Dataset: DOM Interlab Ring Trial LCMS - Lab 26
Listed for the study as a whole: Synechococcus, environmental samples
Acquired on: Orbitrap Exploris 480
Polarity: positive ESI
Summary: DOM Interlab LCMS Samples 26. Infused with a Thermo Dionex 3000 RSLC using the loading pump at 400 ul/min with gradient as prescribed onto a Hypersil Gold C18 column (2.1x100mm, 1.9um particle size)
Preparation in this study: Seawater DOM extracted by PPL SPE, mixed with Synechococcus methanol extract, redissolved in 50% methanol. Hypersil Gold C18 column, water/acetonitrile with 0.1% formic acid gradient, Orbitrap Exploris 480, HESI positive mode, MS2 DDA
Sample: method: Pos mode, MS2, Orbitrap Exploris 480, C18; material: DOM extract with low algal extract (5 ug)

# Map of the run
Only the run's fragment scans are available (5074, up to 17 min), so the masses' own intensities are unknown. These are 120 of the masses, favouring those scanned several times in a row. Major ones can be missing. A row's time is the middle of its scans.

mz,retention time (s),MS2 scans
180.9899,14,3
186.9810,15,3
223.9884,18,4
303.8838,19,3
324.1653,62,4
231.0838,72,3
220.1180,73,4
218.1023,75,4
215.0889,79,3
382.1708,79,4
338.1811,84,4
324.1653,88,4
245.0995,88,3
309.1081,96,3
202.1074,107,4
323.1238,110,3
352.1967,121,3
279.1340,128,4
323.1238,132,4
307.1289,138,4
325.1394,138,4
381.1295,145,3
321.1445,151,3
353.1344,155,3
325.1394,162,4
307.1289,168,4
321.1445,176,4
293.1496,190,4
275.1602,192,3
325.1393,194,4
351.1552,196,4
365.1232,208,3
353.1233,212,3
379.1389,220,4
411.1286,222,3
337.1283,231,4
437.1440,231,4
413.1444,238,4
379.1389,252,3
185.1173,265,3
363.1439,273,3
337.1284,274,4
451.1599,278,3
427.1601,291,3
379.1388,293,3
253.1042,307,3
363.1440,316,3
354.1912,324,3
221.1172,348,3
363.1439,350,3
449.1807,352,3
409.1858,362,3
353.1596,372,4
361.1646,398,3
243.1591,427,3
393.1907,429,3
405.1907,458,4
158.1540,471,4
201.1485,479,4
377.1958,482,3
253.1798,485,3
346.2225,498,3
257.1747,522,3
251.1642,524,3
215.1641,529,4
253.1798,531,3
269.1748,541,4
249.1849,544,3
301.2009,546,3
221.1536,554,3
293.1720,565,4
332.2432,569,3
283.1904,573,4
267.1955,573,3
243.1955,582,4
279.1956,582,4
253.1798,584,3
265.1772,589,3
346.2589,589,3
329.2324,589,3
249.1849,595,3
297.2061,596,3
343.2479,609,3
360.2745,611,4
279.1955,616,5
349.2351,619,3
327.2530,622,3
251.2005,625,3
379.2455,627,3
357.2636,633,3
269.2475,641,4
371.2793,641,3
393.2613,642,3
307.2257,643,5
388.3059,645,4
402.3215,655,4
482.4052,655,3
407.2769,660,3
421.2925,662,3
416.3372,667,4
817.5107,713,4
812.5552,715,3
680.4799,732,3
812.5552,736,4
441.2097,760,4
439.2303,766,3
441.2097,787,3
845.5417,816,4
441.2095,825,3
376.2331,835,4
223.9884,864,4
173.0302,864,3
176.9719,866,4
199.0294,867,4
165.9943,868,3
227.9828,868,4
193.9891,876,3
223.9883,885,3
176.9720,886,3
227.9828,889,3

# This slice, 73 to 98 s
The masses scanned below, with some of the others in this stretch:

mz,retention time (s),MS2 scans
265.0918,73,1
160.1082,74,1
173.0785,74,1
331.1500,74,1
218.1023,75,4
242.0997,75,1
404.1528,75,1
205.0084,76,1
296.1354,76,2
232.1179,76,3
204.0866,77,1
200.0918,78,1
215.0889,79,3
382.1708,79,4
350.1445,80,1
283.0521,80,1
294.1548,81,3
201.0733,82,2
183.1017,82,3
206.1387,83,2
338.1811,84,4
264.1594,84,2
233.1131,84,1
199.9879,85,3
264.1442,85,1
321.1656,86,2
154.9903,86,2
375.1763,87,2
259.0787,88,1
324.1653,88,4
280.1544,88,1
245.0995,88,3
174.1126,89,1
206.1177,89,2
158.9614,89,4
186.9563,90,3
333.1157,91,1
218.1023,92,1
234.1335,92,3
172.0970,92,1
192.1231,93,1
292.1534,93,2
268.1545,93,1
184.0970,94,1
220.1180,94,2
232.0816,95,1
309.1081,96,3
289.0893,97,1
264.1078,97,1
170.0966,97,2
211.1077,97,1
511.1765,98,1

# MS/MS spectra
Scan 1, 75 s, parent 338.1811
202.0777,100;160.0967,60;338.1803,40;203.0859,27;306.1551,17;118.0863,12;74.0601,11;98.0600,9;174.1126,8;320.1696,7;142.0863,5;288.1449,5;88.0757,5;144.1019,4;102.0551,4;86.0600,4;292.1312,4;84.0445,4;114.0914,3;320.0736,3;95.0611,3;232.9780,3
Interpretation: Likely formula C14H27NO8 ([M+H]+, ion C14H28NO8+).

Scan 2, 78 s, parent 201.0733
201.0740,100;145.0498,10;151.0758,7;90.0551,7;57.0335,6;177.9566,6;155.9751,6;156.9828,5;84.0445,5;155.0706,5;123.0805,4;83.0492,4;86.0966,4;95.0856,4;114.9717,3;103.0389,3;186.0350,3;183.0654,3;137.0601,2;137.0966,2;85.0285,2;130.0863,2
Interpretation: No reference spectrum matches. No confident formula. Fragments with one fitting formula: 145.0498 C6H9O4+, 103.0389 C4H7O3+, 90.0551 C3H8NO2+, 84.0445 C4H6NO+, 57.0335 C3H5O+.

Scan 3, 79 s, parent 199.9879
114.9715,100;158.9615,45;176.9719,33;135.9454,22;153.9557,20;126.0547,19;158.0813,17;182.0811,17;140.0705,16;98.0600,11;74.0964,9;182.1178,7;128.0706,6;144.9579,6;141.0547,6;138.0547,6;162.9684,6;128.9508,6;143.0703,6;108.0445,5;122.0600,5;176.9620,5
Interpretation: Probably not a sample metabolite as such: iron adduct ion, FeC5H8N2O3+. (p = 0.91)

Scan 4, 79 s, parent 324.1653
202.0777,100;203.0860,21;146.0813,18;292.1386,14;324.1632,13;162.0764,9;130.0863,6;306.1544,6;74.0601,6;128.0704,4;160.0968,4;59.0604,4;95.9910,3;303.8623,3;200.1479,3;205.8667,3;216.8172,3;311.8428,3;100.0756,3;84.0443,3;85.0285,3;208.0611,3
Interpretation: Ion formula probably C13H26NO8+. Some main peaks are unassigned, so the spectrum may be mixed.

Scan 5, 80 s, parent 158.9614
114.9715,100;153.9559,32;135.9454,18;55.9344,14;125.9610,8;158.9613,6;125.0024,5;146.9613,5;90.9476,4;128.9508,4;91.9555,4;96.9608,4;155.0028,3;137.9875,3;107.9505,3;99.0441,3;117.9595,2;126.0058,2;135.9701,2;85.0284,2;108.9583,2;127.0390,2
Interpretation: Likely salt cluster ion. (p = 0.80)

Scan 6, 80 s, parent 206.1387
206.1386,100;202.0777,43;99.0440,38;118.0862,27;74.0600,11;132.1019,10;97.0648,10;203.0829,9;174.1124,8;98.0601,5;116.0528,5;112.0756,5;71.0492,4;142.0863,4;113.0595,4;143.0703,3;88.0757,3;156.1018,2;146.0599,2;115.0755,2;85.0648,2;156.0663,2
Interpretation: Ion formula probably C9H20NO4+. (p = 0.80).
Peak formulas, by exact mass: 71.0492: C4H7O+ loss of C5H13NO3; 74.0600: C3H8NO+ loss of C6H12O3; 88.0757: C4H10NO+ loss of C5H10O3; 97.0648: C6H9O+; 98.0601: C5H8NO+; 99.0440: C5H7O2+; 112.0756: C6H10NO+; 113.0595: C6H9O2+; 115.0755: C6H11O2+ loss of C3H9NO2; 118.0862: C5H12NO2+ loss of C4H8O2; 132.1019: C6H14NO2+ loss of C3H6O2; 142.0863: C7H12NO2+; 143.0703: C7H11O3+; 156.1018: C8H14NO2+; 174.1124: C8H16NO3+ loss of CH4O; 206.1386: C9H20NO4+ precursor

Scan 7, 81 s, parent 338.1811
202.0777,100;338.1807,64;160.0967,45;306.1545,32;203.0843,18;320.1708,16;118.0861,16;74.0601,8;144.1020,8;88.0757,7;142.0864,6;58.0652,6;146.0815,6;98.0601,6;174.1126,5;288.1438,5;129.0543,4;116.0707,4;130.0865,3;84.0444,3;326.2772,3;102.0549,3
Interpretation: Likely formula C14H27NO8 ([M+H]+, ion C14H28NO8+).

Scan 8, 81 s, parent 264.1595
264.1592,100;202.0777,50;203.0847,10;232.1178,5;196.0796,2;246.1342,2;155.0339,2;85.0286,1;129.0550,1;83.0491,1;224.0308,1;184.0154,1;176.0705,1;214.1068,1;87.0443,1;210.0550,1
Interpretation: Ion formula probably C15H22NO3+. This spectrum alone may not be enough to confirm it.

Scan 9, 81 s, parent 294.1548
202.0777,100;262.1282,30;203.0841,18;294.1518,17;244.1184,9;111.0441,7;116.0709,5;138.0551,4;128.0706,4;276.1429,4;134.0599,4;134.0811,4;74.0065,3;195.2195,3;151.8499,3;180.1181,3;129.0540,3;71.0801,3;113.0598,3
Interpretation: Ion formula probably C12H24NO7+.

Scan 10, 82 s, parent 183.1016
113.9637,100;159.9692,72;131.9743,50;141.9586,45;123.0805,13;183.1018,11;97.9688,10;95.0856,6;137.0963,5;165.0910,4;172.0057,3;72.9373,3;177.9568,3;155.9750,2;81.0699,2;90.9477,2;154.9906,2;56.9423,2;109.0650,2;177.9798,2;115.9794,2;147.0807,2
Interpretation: Likely inorganic or metal-containing ion. This scan alone may not settle the call. (p = 0.78)

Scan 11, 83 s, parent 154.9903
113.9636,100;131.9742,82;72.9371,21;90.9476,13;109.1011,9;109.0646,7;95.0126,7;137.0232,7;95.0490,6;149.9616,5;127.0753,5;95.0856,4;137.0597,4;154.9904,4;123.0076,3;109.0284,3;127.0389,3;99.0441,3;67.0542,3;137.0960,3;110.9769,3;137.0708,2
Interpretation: Likely inorganic or metal-containing ion. (p = 0.80)

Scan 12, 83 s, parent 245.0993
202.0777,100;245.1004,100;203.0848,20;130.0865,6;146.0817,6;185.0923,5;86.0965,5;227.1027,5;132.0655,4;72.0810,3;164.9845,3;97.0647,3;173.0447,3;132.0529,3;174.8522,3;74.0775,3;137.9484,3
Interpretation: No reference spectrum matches. No confident formula. Fragments with one fitting formula: 86.0965 C5H12N+.

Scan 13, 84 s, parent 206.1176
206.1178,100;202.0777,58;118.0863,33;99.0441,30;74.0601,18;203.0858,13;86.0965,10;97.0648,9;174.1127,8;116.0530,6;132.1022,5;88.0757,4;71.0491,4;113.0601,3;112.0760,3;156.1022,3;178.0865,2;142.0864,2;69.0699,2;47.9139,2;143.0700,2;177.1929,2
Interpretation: Ion formula probably C12H16NO2+. (p = 0.56).
Peak formulas, by exact mass: 71.0491: C4H7O+ loss of C8H9NO; 74.0601: C3H8NO+ loss of C9H8O; 86.0965: C5H12N+ loss of C7H4O2; 88.0757: C4H10NO+ loss of C8H6O; 97.0648: C6H9O+ loss of C6H7NO; 99.0441: C5H7O2+ loss of C7H9N; 112.0760: C6H10NO+ loss of C6H6O; 113.0601: C6H9O2+ loss of C6H7N; 118.0863: C5H12NO2+ loss of C7H4; 156.1022: C8H14NO2+ loss of C4H2; 206.1178: C12H16NO2+ precursor

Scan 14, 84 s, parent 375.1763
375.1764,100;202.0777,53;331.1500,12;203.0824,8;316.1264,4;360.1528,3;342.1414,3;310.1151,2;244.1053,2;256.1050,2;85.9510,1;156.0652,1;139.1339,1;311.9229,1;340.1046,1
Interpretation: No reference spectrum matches. Ranked ion formulas (unconfirmed): C16H27N2O8+, score 0.59.

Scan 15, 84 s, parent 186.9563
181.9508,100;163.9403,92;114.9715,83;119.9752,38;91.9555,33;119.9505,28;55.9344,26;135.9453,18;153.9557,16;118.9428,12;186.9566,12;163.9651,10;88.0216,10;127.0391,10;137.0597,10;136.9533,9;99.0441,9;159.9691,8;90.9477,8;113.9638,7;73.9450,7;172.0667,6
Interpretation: Likely inorganic or metal-containing ion. (p = 0.80)

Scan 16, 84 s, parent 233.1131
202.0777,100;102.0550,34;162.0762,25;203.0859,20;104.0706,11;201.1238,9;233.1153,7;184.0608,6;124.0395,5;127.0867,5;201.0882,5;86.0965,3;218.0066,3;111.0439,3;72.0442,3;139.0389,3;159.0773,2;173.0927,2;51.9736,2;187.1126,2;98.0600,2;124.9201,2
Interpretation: Likely formula C9H16N2O5 ([M+H]+, ion C9H17N2O5+). Some main peaks are unassigned, so the spectrum may be mixed.

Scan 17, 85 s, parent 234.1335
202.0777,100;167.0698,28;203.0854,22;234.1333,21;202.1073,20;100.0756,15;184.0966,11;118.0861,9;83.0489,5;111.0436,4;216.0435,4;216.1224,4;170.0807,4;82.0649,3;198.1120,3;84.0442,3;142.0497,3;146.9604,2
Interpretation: Ion formula probably C10H20NO5+. This scan alone may not settle the call.

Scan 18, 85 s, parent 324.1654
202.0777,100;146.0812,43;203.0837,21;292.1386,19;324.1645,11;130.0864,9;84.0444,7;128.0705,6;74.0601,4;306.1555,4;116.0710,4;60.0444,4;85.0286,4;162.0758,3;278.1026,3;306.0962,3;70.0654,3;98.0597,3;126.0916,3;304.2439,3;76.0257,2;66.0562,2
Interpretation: Ion formula probably C13H26NO8+.

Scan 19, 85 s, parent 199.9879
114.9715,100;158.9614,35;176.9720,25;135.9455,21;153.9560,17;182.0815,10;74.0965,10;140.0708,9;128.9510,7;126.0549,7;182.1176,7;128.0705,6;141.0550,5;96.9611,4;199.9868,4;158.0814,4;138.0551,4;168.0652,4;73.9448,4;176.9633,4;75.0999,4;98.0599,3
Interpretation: Probably not a sample metabolite as such: iron adduct ion, FeC5H8N2O3+. (p = 0.91)

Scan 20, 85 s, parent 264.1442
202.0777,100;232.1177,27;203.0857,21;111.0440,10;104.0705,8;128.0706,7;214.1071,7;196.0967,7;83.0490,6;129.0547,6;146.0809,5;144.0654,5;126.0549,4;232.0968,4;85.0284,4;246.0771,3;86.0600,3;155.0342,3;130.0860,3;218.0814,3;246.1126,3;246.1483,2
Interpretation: Ion formula probably C11H22NO6+. This spectrum alone may not be enough to confirm it.

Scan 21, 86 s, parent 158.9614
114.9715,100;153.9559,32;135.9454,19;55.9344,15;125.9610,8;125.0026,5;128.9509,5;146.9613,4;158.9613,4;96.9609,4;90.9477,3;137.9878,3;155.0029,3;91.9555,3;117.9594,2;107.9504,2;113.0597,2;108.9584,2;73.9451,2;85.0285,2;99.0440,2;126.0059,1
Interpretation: Likely salt cluster ion. (p = 0.80)

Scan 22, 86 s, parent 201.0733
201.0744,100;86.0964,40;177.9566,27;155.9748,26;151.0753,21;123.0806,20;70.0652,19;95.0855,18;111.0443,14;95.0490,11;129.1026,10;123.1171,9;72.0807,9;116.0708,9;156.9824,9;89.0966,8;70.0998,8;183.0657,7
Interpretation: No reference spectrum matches. No confident formula. Fragments with one fitting formula: 70.0652 C4H8N+.

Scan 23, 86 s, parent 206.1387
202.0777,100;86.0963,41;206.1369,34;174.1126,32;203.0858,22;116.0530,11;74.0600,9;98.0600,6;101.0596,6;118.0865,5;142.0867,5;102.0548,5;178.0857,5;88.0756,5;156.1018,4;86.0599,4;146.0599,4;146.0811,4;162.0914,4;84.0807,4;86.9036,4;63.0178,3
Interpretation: Likely formula C9H19NO4 ([M+H]+, ion C9H20NO4+).

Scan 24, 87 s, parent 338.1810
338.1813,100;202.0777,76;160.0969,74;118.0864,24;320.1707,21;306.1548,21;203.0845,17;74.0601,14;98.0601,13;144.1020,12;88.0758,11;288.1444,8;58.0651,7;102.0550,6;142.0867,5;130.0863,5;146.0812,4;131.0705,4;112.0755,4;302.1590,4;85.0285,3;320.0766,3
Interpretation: Likely formula C14H27NO8 ([M+H]+, ion C14H28NO8+). (p = 0.92).
Peak formulas, by exact mass: 58.0651: C3H8N+; 74.0601: C3H8NO+; 85.0285: C4H5O2+; 88.0758: C4H10NO+; 98.0601: C5H8NO+; 102.0550: C4H8NO2+; 112.0755: C6H10NO+; 118.0864: C5H12NO2+; 130.0863: C6H12NO2+; 131.0705: C6H11O3+; 142.0867: C7H12NO2+ loss of C7H16O6; 144.1020: C7H14NO2+ loss of C7H14O6; 146.0812: C6H12NO3+ loss of C8H16O5; 160.0969: C7H14NO3+ loss of C7H14O5; 288.1444: C13H22NO6+; 302.1590: C14H24NO6+ loss of 2 H2O; 306.1548: C13H24NO7+ loss of CH4O; 320.1707: C14H26NO7+ loss of H2O; 338.1813: C14H28NO8+ precursor

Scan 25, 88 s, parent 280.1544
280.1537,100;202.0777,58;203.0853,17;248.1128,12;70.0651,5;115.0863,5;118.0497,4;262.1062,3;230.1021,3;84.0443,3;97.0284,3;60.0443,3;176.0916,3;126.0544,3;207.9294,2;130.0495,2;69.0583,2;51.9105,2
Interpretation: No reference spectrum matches. No confident formula. Fragments with one fitting formula: 118.0497 C4H8NO3+, 115.0863 C5H11N2O+, 84.0443 C4H6NO+, 70.0651 C4H8N+.

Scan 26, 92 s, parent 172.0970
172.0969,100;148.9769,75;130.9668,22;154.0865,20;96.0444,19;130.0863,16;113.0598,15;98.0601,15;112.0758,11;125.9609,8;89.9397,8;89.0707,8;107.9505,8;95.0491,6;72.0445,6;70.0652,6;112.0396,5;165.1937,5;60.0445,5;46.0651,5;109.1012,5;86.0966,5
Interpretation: Ion formula probably C8H14NO3+.

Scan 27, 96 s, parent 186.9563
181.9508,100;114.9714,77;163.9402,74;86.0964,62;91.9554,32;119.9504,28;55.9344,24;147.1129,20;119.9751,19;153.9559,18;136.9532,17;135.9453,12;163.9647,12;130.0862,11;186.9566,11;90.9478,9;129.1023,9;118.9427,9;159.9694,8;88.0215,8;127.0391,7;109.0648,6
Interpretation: Likely inorganic or metal-containing ion. (p = 0.80)

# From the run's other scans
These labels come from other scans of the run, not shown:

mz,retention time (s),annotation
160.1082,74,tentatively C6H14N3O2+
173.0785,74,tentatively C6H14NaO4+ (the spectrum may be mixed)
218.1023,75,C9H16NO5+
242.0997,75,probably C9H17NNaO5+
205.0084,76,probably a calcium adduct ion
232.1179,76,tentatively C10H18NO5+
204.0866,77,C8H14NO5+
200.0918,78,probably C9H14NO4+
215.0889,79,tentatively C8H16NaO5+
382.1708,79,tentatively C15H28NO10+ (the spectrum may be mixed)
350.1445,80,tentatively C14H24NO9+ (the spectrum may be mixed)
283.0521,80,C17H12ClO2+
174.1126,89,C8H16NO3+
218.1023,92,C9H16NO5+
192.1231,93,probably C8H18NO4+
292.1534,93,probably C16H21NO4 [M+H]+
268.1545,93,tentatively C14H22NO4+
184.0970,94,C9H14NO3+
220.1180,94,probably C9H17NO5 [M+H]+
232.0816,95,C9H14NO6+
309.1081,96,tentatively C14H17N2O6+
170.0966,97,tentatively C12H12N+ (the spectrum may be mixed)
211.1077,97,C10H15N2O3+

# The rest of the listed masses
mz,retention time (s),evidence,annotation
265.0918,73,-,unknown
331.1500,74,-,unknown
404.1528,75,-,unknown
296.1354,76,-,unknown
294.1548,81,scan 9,tentatively C12H24NO7+
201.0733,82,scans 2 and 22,unknown
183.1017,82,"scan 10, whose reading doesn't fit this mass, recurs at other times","unknown (perhaps background, or a peak's tail)"
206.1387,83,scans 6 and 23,probably C9H19NO4 [M+H]+
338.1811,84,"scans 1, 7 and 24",probably C14H27NO8 [M+H]+
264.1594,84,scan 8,tentatively C15H22NO3+
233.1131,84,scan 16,probably C9H16N2O5 [M+H]+ (the spectrum may be mixed)
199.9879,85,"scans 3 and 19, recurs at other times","probably an iron adduct ion (perhaps background, or a peak's tail)"
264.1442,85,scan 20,tentatively C11H22NO6+
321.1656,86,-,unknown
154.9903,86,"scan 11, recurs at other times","probably an inorganic or metal-containing ion (perhaps background, or a peak's tail)"
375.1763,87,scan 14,unknown
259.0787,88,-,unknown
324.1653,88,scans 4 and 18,tentatively C13H26NO8+ (the spectrum may be mixed)
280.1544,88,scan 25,unknown
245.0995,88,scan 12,unknown
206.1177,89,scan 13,tentatively C12H16NO2+
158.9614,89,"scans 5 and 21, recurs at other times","probably a salt cluster ion (perhaps background, or a peak's tail)"
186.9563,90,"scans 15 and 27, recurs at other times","probably an inorganic or metal-containing ion (perhaps background, or a peak's tail)"
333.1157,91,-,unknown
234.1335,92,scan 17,tentatively C10H20NO5+
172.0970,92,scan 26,tentatively C8H14NO3+
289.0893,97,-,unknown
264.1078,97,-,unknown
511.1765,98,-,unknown